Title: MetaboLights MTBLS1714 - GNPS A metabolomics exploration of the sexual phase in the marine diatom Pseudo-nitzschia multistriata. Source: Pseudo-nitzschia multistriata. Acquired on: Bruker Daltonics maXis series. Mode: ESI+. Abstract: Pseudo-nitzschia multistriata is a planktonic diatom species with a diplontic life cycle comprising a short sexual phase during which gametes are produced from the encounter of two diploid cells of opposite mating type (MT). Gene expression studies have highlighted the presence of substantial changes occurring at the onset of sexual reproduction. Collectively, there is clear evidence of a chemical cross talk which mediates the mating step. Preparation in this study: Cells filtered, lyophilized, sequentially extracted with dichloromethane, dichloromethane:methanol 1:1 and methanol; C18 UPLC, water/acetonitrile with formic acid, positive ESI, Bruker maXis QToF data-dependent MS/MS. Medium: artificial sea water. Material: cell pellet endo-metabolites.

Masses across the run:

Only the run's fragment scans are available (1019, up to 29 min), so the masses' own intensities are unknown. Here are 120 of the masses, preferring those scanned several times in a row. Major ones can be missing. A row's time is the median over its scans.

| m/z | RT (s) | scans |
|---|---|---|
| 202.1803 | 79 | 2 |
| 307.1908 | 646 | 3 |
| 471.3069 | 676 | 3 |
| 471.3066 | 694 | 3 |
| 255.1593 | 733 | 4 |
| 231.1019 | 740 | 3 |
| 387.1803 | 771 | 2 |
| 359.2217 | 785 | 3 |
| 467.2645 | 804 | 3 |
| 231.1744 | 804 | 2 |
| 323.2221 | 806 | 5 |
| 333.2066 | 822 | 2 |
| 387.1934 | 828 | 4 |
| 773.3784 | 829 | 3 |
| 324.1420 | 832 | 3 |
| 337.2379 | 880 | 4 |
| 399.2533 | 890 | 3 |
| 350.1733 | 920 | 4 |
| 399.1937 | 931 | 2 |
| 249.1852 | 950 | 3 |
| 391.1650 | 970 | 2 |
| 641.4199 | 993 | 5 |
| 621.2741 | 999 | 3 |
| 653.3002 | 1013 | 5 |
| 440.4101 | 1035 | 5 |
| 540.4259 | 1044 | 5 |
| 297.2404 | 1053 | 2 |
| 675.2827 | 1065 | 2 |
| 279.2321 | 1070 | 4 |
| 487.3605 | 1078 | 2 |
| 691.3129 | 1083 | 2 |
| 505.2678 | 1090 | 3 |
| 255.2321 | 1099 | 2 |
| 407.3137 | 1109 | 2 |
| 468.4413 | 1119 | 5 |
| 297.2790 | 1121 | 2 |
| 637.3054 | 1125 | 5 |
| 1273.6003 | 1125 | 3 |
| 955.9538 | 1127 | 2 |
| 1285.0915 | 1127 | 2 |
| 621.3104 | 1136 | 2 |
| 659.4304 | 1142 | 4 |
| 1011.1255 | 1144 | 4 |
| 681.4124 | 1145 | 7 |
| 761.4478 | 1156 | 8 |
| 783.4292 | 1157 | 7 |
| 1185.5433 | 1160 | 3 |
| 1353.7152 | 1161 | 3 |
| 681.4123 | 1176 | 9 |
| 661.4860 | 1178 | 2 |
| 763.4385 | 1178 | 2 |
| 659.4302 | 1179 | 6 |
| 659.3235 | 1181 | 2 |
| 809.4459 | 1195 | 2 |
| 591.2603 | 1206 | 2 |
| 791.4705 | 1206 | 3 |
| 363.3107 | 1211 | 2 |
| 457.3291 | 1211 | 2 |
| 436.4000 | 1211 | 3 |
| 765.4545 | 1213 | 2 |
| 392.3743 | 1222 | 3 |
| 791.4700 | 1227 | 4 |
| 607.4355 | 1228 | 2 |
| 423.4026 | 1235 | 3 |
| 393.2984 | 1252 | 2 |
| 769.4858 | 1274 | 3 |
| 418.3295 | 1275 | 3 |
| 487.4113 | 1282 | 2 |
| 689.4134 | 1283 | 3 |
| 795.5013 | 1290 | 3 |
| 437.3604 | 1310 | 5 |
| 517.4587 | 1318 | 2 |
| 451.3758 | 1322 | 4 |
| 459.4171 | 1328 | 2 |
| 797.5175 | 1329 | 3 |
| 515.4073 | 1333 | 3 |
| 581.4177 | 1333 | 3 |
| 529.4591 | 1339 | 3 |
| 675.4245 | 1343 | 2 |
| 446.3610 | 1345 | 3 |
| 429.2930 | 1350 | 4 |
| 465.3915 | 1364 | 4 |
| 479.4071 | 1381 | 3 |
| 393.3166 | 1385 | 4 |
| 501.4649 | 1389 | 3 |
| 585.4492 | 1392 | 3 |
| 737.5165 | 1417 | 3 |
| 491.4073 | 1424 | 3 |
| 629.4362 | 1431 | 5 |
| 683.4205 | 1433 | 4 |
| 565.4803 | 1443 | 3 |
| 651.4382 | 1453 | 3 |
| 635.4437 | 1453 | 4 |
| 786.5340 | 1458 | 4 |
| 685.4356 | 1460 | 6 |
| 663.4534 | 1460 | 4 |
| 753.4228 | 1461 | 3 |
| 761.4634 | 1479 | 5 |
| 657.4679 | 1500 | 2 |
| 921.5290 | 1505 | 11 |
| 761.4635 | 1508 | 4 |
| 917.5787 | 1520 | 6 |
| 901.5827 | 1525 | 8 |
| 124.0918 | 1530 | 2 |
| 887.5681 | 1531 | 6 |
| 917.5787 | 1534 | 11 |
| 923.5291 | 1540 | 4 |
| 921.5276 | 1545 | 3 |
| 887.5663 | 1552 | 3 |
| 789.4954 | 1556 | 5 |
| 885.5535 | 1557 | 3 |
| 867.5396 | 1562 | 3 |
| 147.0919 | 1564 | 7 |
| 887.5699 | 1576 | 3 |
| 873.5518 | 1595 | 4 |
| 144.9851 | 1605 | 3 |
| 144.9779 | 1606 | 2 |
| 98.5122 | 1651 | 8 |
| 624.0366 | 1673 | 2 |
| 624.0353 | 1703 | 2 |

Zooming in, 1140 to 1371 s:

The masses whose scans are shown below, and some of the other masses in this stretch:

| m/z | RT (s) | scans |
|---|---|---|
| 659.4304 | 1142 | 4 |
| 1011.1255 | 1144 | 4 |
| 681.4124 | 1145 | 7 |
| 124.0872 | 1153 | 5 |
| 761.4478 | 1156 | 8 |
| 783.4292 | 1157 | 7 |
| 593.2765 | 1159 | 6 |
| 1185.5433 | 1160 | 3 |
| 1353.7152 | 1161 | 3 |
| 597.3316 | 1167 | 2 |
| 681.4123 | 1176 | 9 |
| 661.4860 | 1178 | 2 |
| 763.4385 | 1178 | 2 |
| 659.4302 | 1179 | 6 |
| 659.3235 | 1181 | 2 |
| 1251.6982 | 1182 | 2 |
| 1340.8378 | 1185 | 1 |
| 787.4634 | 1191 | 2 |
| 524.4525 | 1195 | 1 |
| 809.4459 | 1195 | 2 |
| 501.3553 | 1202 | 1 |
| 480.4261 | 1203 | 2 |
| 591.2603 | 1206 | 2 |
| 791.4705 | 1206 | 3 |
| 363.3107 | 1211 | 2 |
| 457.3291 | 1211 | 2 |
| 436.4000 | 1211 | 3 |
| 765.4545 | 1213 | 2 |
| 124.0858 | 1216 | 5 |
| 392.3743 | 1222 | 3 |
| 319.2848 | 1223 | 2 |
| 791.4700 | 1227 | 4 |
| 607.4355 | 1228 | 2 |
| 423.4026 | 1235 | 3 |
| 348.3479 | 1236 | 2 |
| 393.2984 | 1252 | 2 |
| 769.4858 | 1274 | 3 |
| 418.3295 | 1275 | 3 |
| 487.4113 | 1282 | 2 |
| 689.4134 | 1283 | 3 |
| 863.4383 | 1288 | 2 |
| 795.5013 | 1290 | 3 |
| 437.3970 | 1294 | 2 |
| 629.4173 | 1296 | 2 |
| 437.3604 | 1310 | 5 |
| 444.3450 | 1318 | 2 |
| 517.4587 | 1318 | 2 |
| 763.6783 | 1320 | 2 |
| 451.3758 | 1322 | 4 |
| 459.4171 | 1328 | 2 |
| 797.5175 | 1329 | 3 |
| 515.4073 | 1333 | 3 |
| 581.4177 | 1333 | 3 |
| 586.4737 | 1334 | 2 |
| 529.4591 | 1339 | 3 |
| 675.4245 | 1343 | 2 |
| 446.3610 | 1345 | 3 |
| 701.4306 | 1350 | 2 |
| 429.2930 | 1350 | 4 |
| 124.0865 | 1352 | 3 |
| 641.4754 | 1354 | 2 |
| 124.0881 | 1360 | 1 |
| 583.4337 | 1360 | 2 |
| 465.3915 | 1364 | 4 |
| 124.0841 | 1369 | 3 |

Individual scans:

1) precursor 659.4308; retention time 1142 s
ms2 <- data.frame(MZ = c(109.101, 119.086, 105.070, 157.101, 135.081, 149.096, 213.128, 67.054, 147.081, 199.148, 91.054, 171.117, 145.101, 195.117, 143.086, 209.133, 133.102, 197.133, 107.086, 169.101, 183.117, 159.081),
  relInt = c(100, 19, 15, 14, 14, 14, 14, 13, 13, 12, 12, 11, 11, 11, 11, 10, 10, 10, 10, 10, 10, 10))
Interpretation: Putatively Fucoxanthin (C42H58O6, [M+H]+): CC(=O)OC1CC(C)(C)C(=C=CC(C)=CC=CC(C)=CC=CC=C(C)C=CC=C(C)C(=O)CC23OC2(C)CC(O)CC3(C)C)C(C)(O)C1.
Fragment ions: 213.128: C15H17O+ | 209.133: C16H17+ | 199.148: C15H19+ | 197.133: C15H17+ | 195.117: C15H15+ | 183.117: C14H15+ | 171.117: C13H15+ | 169.101: C13H13+ | 159.081: C11H11O+ | 157.101: C12H13+ | 149.096: C10H13O+ | 147.081: C10H11O+ | 145.101: C11H13+ | 143.086: C11H11+ | 135.081: C9H11O+ | 133.102: C10H13+ | 119.086: C9H11+ | 109.101: C8H13+ | 107.086: C8H11+ | 105.070: C8H9+ | 67.054: C5H7+

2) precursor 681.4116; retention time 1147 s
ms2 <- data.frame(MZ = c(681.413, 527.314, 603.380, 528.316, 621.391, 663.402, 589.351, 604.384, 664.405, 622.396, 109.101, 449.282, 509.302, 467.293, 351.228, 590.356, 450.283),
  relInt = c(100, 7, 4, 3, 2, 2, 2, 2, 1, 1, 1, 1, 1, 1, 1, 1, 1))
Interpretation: Appears at about the same time as scan 1, and together they fit one molecule, C42H58O6, as [M+H]+ there and [M+Na]+ here. [M+Na]+ of C42H58O6, probably Fucoxanthin, CC(=O)OC1CC(C)(C)C(=C=CC(C)=CC=CC(C)=CC=CC=C(C)C=CC=C(C)C(=O)CC23OC2(C)CC(O)CC3(C)C)C(C)(O)C1. (p = 0.81).
Possible structures for C42H58O6 [M+Na]+ (probability): Fucoxanthin, CC(=O)OC1CC(C)(C)C(=C=CC(C)=CC=CC(C)=CC=CC=C(C)C=CC=C(C)C(=O)CC23OC2(C)CC(O)CC3(C)C)C(C)(O)C1, p=0.81 | CC(=O)OC1CC(C)(C)C2(C=CC(C)=CC=CC(C)=CC=CC=C(C)C=CC=C(C)C(=O)CC34OC3(C)CC(O)CC4(C)C)OC2(C)C1, p=0.03 | other, p=0.16
Fragment ions: 681.413: C42H58NaO6+ (precursor) | 663.402: C42H56NaO5+ (H2O lost) | 621.391: C40H54NaO4+ (C2H4O2 lost) | 603.380: C40H52NaO3+ (C2H6O3 lost) | 527.314: C33H44NaO4+ | 509.302: C33H42NaO3+ | 449.282: C31H38NaO+ | 351.228: C22H32NaO2+ | 109.101: C8H13+

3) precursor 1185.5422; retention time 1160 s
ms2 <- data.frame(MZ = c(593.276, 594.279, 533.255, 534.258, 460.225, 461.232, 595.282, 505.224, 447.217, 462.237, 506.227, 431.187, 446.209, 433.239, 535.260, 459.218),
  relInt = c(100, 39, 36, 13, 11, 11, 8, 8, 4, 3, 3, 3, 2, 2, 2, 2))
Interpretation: Best ion formula, uncertain: C70H73N8O10+. Much of the strong signal is not assigned to this ion.

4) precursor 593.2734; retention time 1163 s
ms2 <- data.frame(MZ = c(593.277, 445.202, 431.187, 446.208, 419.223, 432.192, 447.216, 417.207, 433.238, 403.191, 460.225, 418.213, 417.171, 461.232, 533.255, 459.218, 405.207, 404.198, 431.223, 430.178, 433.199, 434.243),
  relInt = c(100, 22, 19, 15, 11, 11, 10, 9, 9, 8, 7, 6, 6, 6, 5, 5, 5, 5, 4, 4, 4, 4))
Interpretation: Likely formula C35H36N4O5 ([M+H]+, ion C35H37N4O5+). (p = 0.82). Likely class: Tetrapyrroles and derivatives.
Fragment ions: 593.277: C35H37N4O5+ (precursor) | 533.255: C33H33N4O3+ (C2H4O2 lost) | 460.225: C27H30N3O4+ | 447.216: C28H31O5+ | 446.208: C26H28N3O4+ | 433.199: C25H27N3O4+• | 432.192: C25H26N3O4+ | 431.223: C29H27N4+ | 418.213: C25H28N3O3+ | 404.198: C24H26N3O3+

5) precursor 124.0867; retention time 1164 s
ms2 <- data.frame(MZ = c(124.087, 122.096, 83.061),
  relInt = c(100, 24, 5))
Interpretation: Best ion formula, uncertain: C6H10N3+.

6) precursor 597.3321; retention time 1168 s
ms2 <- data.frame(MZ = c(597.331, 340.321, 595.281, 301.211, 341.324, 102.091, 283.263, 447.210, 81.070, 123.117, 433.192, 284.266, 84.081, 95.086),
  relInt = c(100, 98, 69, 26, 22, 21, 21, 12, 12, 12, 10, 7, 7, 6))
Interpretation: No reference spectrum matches. Formula: undetermined. Small ions: 123.117 C9H15+, 102.091 C5H12NO+, 95.086 C7H11+, 84.081 C5H10N+, 81.070 C6H9+.

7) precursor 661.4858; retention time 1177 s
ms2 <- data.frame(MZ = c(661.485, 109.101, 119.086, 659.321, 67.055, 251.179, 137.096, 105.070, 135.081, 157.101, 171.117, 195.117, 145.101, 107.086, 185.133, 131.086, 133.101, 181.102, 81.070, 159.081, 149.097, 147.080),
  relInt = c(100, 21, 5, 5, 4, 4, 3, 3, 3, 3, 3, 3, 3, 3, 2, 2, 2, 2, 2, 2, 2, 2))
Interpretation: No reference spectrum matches. Ranked ion formulas (unconfirmed): C43H65O5+, score 0.10. Small ions: 171.117 C13H15+, 157.101 C12H13+, 149.097 C10H13O+, 145.101 C11H13+, 135.081 C9H11O+, 133.101 C10H13+, 131.086 C10H11+, 119.086 C9H11+, 109.101 C8H13+, 107.086 C8H11+, 105.070 C8H9+, 81.070 C6H9+, 67.055 C5H7+.

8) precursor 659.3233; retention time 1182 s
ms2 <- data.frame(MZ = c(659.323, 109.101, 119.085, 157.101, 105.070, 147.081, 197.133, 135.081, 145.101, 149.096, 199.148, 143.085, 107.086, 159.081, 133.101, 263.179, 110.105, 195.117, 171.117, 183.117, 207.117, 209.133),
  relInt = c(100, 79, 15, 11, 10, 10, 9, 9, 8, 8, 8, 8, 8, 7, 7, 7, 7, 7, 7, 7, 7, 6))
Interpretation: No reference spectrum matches. Ranked ion formulas (unconfirmed): C39H47O9+, score 0.23; C27H51N2O16+, score 0.18. Small ions: 171.117 C13H15+, 157.101 C12H13+, 145.101 C11H13+, 143.085 C11H11+, 135.081 C9H11O+, 133.101 C10H13+, 119.085 C9H11+, 109.101 C8H13+, 107.086 C8H11+, 105.070 C8H9+.

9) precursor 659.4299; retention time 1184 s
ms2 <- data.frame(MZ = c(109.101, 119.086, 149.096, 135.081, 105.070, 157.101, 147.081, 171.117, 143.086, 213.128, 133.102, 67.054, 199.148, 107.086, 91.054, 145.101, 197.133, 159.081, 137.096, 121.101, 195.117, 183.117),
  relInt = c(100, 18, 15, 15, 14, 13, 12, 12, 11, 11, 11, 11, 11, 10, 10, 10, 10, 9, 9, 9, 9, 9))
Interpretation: Putatively Fucoxanthin (C42H58O6, [M+H]+): C1(C)(C)CC(OC(C)=O)CC(C)(O)C1=C=CC(C)=CC=CC(C)=CC=CC=C(C)C=CC=C(C)C(=O)CC12OC1(C)CC(O)CC2(C)C. (Lipids and lipid-like molecules / Prenol lipids).
Fragment ions: 213.128: C15H17O+ | 199.148: C15H19+ | 197.133: C15H17+ | 195.117: C15H15+ | 183.117: C14H15+ | 171.117: C13H15+ | 159.081: C11H11O+ | 157.101: C12H13+ | 149.096: C10H13O+ | 147.081: C10H11O+ | 145.101: C11H13+ | 143.086: C11H11+ | 137.096: C9H13O+ | 135.081: C9H11O+ | 133.102: C10H13+ | 121.101: C9H13+ | 119.086: C9H11+ | 109.101: C8H13+ | 107.086: C8H11+ | 105.070: C8H9+ | 67.054: C5H7+

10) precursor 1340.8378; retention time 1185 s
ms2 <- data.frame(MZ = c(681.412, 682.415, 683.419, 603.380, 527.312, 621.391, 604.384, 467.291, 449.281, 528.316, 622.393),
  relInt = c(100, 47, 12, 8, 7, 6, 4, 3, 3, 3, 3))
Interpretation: Best ion formula, uncertain: C84H116NaO12+. The selected precursor is its M+1 isotope peak.

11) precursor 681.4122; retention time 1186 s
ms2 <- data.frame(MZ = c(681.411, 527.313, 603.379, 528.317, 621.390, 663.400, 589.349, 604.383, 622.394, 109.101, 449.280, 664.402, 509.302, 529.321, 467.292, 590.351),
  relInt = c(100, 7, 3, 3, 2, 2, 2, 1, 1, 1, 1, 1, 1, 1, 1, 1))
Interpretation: Elutes with scan 9, and the two masses fit one molecule, C42H58O6, as [M+H]+ there and [M+Na]+ here. [M+Na]+ of C42H58O6, probably Fucoxanthin, CC(=O)OC1CC(C)(C)C(=C=CC(C)=CC=CC(C)=CC=CC=C(C)C=CC=C(C)C(=O)CC23OC2(C)CC(O)CC3(C)C)C(C)(O)C1. (p = 0.81). Likely class: Prenol lipids.
Possible structures for C42H58O6 [M+Na]+ (probability): Fucoxanthin, CC(=O)OC1CC(C)(C)C(=C=CC(C)=CC=CC(C)=CC=CC=C(C)C=CC=C(C)C(=O)CC23OC2(C)CC(O)CC3(C)C)C(C)(O)C1, p=0.81 | CC(=O)OC1CC(C)(C)C2(C=CC(C)=CC=CC(C)=CC=CC=C(C)C=CC=C(C)C(=O)CC34OC3(C)CC(O)CC4(C)C)OC2(C)C1, p=0.03 | other, p=0.16
Fragment ions: 681.411: C42H58NaO6+ (precursor) | 621.390: C40H54NaO4+ (C2H4O2 lost) | 603.379: C40H52NaO3+ (C2H6O3 lost) | 589.349: C35H50NaO6+ (C7H8 lost) | 527.313: C33H44NaO4+ | 509.302: C33H42NaO3+ | 467.292: C31H40NaO2+ | 109.101: C8H13+

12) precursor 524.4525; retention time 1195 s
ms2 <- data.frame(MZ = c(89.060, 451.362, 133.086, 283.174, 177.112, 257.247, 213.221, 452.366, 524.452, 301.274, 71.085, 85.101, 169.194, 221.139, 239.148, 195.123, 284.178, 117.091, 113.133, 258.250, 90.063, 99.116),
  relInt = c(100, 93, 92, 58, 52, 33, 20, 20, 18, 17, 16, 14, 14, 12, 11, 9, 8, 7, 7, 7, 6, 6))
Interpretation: Likely formula C28H58O7 ([M+NH4]+, ion C28H62NO7+). (p = 0.96). Likely class: Organooxygen compounds.
Possible structures for C28H58O7 [M+NH4]+ (probability): CCCCCCCCCCCCOCCOCCOCCOCCOCCOCCOC(C)(C)C (in silico), p=0.12 | other, p=0.88
Fragment ions: 524.452: C28H62NO7+ (precursor) | 451.362: C24H51O7+ (C4H11N lost) | 283.174: C12H27O7+ | 257.247: C16H33O2+ | 239.148: C10H23O6+ | 213.221: C14H29O+ | 195.123: C8H19O5+ | 169.194: C12H25+ | 117.091: C6H13O2+ | 113.133: C8H17+ | 99.116: C7H15+ | 85.101: C6H13+ | 71.085: C5H11+

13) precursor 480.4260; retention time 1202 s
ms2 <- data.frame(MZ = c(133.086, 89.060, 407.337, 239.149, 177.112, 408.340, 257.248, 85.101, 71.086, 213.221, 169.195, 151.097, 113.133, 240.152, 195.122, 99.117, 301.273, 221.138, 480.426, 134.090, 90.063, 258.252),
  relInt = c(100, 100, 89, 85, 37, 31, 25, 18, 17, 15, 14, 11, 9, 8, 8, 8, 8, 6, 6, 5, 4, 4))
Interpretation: [M+NH4]+ of C26H54O6; a weak lead is CCCCCCCCCCCCOCCOCCOCCOCCOCCOCCCC or something close to it. (p = 0.51). Likely class: Organooxygen compounds.
Fragment ions: 480.426: C26H58NO6+ (precursor) | 407.337: C22H47O6+ (C4H11N lost) | 257.248: C16H33O2+ | 239.149: C10H23O6+ | 213.221: C14H29O+ | 195.122: C8H19O5+ | 169.195: C12H25+ | 151.097: C6H15O4+ | 113.133: C8H17+ | 99.117: C7H15+ | 85.101: C6H13+ | 71.086: C5H11+

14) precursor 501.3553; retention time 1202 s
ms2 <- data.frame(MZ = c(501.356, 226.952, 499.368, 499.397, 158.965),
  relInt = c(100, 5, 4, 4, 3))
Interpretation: Comes out with scan 13, and together they fit one molecule, C26H54O6, as [M+NH4]+ there and [M+K]+ here. So this ion is probably C26H54KO6+.

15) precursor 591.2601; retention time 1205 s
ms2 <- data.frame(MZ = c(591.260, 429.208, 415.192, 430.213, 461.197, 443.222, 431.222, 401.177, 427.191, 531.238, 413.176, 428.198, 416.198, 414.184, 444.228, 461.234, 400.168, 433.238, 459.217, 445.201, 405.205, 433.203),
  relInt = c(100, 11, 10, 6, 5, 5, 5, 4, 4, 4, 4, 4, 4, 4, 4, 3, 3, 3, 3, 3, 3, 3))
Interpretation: Best ion formula, uncertain: C35H35N4O5+. (p = 0.69). Likely class: Tetrapyrroles and derivatives.
Possible structures for C35H34N4O5 [M+H]+ (probability): C=CC1=C(C)c2cc3[nH]c(cc4nc(cc5[nH]c(cc1n2)c(C)c5C(=O)CC(=O)OC)C(CCC(=O)O)=C4C)c(C)c3C=C, p=0.22 | C=Cc1c(C)c2cc3nc(c4c5nc(cc6[nH]c(cc1[nH]2)c(C)c6CC)C(C)=C5C(=O)OC(=O)C4)C1(CC1CC(=O)O)C3C, p=0.03 | other, p=0.75
Fragment ions: 591.260: C35H35N4O5+ (precursor) | 531.238: C33H31N4O3+ (C2H4O2 lost) | 461.197: C29H25N4O2+ | 444.228: C27H30N3O3+ | 430.213: C26H28N3O3+ | 429.208: C29H25N4+ | 428.198: C26H26N3O3+

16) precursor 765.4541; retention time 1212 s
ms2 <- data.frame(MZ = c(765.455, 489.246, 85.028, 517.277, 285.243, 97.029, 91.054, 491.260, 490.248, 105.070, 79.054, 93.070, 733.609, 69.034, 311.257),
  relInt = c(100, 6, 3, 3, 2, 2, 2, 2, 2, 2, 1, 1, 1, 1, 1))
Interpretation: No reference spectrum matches. Formula: undetermined. Small ions: 105.070 C8H9+, 97.029 C5H5O2+, 93.070 C7H9+, 91.054 C7H7+, 85.028 C4H5O2+, 79.054 C6H7+, 69.034 C4H5O+. Often a marker: 91.054 (benzyl or tropylium); isomers are possible.

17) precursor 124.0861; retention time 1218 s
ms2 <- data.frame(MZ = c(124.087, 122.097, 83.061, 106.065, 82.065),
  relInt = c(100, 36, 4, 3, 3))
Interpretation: Likely formula C6H9N3 ([M+H]+, ion C6H10N3+).

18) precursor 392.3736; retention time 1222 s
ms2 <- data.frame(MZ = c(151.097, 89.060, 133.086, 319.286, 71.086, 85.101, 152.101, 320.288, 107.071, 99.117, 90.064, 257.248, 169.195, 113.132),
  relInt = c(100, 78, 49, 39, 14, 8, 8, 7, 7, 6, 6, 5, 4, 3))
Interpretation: [M+NH4]+ of C22H46O4; a weak lead is 1-[2-[2-(2-hexoxyethoxy)ethoxy]ethoxy]decane, CCCCCCCCCCOCCOCCOCCOCCCCCC or something close to it. (p = 0.51).
Fragment ions: 319.286: C18H39O4+ (C4H11N lost) | 151.097: C6H15O4+ | 107.071: C4H11O3+ | 99.117: C7H15+ | 85.101: C6H13+ | 71.086: C5H11+

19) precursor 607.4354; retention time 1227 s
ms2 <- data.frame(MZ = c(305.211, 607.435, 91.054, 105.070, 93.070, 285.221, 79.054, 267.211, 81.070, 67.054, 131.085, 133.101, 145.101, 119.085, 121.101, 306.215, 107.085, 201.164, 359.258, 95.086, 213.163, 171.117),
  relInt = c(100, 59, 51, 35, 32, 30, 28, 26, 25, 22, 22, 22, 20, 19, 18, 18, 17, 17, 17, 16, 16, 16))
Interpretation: Best ion formula, uncertain: C39H59O5+.
Fragment ions: 607.435: C39H59O5+ (precursor) | 359.258: C23H35O3+ | 305.211: C19H29O3+ | 285.221: C20H29O+ | 267.211: C20H27+ | 213.163: C16H21+ | 201.164: C15H21+ | 171.117: C13H15+ | 145.101: C11H13+ | 133.101: C10H13+ | 131.085: C10H11+ | 121.101: C9H13+ | 119.085: C9H11+ | 107.085: C8H11+ | 105.070: C8H9+ | 95.086: C7H11+ | 93.070: C7H9+ | 91.054: C7H7+ | 81.070: C6H9+ | 79.054: C6H7+ | 67.054: C5H7+

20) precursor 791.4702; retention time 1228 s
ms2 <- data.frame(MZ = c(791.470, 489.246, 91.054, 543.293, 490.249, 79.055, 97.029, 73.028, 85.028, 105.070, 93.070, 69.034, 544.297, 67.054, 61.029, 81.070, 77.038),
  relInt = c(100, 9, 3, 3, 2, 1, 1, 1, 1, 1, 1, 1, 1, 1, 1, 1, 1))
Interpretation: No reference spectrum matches. Formula: undetermined. Small ions: 105.070 C8H9+, 97.029 C5H5O2+, 93.070 C7H9+, 91.054 C7H7+, 85.028 C4H5O2+, 81.070 C6H9+, 79.055 C6H7+, 77.038 C6H5+, 73.028 C3H5O2+, 69.034 C4H5O+, 67.054 C5H7+, 61.029 C2H5O2+. Often a marker: 91.054 (benzyl or tropylium); isomers are possible.

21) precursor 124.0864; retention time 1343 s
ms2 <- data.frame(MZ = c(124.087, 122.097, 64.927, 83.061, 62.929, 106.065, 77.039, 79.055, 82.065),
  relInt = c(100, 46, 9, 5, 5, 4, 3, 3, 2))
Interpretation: Best ion formula, uncertain: C6H10N3+. The call may need more than this one scan.

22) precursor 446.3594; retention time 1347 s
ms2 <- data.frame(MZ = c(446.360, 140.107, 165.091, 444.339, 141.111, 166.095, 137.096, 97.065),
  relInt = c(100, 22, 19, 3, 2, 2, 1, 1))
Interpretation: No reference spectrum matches. Ranked ion formulas (unconfirmed): C23H48N3O5+, score 0.61. The first would be C23H47N3O5 as [M+H]+. Under C23H48N3O5+: fragment formulas: 165.091 C10H13O2+, 140.107 C8H14NO+, 137.096 C9H13O+, 97.065 C6H9O+.

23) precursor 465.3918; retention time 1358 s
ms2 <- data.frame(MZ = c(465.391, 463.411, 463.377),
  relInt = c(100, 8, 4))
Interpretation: Best ion formula, uncertain: C27H54NaO4+. A better scan would help confirm this.

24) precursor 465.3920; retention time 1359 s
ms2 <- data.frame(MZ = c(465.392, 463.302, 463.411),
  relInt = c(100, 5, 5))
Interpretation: Best ion formula, uncertain: C27H54NaO4+. A better scan would help confirm this.

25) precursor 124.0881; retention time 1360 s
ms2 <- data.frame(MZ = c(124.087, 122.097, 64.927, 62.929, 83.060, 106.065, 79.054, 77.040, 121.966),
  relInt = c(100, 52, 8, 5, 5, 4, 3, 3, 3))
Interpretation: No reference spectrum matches. Formula: undetermined. Small ions: 83.060 C4H7N2+, 79.054 C6H7+.

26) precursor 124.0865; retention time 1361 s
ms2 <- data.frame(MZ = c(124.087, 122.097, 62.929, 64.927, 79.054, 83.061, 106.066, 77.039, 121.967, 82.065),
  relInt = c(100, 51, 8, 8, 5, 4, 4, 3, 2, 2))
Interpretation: Best ion formula, uncertain: C6H10N3+. The call may need more than this one scan.

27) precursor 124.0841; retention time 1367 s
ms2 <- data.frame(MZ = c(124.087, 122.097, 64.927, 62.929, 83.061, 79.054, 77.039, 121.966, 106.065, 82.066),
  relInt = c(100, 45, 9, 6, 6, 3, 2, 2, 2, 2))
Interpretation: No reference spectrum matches. Formula: undetermined.

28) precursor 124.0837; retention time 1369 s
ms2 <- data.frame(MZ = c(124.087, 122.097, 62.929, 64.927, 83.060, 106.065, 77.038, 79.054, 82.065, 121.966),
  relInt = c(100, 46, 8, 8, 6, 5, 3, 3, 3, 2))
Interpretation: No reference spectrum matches. Formula: undetermined.

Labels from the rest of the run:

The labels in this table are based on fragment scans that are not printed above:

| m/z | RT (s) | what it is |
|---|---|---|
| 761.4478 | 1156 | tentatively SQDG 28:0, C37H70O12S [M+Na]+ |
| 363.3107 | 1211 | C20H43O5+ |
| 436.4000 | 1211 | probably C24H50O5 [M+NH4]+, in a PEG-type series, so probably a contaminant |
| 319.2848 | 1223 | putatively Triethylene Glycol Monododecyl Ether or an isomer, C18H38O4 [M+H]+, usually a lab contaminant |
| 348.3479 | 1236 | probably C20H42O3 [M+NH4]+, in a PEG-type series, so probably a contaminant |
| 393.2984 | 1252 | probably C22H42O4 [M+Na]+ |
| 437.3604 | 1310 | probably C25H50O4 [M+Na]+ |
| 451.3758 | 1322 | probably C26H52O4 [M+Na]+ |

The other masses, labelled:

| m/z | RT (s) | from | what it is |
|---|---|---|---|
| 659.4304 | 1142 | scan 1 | putatively Fucoxanthin, C42H58O6 [M+H]+ |
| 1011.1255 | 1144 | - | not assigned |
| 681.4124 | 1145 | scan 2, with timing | probably [M+Na]+ of the molecule that gives 659.4304 (putatively Fucoxanthin) |
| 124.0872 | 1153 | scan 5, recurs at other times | tentatively C6H10N3+ (perhaps background, or a peak's tail) |
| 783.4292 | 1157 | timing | probably [M+2Na-H]+ of the molecule that gives 761.4478 (tentatively SQDG 28:0) |
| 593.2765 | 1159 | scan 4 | probably C35H36N4O5 [M+H]+ |
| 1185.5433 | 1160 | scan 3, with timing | probably [2M+H]+ of the molecule that gives 593.2765 (C35H36N4O5) |
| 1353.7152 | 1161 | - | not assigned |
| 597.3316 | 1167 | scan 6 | not assigned |
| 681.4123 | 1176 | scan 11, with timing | probably [M+Na]+ of the molecule that gives 659.4302 (putatively Fucoxanthin) |
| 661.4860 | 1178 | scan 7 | not assigned |
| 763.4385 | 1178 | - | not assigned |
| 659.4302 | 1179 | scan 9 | putatively Fucoxanthin, C42H58O6 [M+H]+ |
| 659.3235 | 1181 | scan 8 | not assigned |
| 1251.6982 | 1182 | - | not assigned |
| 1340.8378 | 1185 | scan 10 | perhaps an isotope peak of C84H116NaO12+ |
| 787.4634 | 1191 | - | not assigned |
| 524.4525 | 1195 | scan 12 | probably C28H58O7 [M+NH4]+, in a PEG-type series, so probably a contaminant |
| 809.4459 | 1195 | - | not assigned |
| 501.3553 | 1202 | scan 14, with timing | probably [M+K]+ of the molecule that gives 480.4261 (tentatively CCCCCCCCCCCCOCCOCCOCCOCCOCCOCCCC or an isomer), usually a lab contaminant |
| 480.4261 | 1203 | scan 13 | tentatively CCCCCCCCCCCCOCCOCCOCCOCCOCCOCCCC or an isomer, C26H54O6 [M+NH4]+, usually a lab contaminant |
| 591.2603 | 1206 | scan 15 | tentatively C35H35N4O5+ |
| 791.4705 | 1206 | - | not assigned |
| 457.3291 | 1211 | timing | probably [M+K]+ of the molecule that gives 436.4000 (C24H50O5), in a PEG-type series, so probably a contaminant |
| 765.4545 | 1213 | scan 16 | not assigned |
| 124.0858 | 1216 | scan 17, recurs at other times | probably C6H9N3 [M+H]+ (perhaps background, or a peak's tail) |
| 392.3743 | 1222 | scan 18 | tentatively 1-[2-[2-(2-hexoxyethoxy)ethoxy]ethoxy]decane or an isomer, C22H46O4 [M+NH4]+, usually a lab contaminant |
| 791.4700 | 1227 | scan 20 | not assigned |
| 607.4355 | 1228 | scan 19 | tentatively C39H59O5+ |
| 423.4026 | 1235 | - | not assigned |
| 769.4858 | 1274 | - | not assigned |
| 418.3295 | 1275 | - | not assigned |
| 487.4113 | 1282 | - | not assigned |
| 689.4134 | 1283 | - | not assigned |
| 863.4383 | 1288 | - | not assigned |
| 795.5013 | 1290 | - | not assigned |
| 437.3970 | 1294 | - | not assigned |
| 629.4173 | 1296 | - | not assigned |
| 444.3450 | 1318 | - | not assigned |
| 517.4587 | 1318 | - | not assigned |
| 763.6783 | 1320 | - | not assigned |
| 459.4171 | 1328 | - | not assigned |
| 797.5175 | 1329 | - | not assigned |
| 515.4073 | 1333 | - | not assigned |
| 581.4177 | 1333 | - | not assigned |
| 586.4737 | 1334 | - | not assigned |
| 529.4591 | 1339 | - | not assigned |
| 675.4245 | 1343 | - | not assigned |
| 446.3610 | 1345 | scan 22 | not assigned |
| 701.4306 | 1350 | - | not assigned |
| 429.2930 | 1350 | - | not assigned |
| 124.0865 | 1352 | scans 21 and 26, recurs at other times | tentatively C6H10N3+ (perhaps background, or a peak's tail) |
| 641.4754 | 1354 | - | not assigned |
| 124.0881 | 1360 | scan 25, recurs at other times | not assigned (perhaps background, or a peak's tail) |
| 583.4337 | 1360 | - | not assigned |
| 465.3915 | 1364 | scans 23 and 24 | tentatively C27H54NaO4+ |
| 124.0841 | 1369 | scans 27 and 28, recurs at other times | not assigned (perhaps background, or a peak's tail) |

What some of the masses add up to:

- At 1142 s, 2 masses probably come from one molecule, putatively Fucoxanthin (C42H58O6): 659.4304 [M+H]+ and 681.4124 [M+Na]+.
- At 1156 s, 2 masses probably come from one molecule, tentatively SQDG 28:0 (C37H70O12S): 761.4478 [M+Na]+ and 783.4292 [M+2Na-H]+.
- At 1159 s, 2 masses probably come from one molecule, C35H36N4O5: 593.2765 [M+H]+ and 1185.5433 [2M+H]+.
- At 1179 s, 2 masses probably come from one molecule, putatively Fucoxanthin (C42H58O6): 659.4302 [M+H]+ and 681.4123 [M+Na]+.
- At 1203 s, 2 masses probably come from one molecule, tentatively CCCCCCCCCCCCOCCOCCOCCOCCOCCOCCCC or an isomer (C26H54O6), usually a lab contaminant: 480.4261 [M+NH4]+ and 501.3553 [M+K]+.
- At 1211 s, 2 masses probably come from one molecule, C24H50O5, in a PEG-type series, so probably a contaminant: 436.4000 [M+NH4]+ and 457.3291 [M+K]+.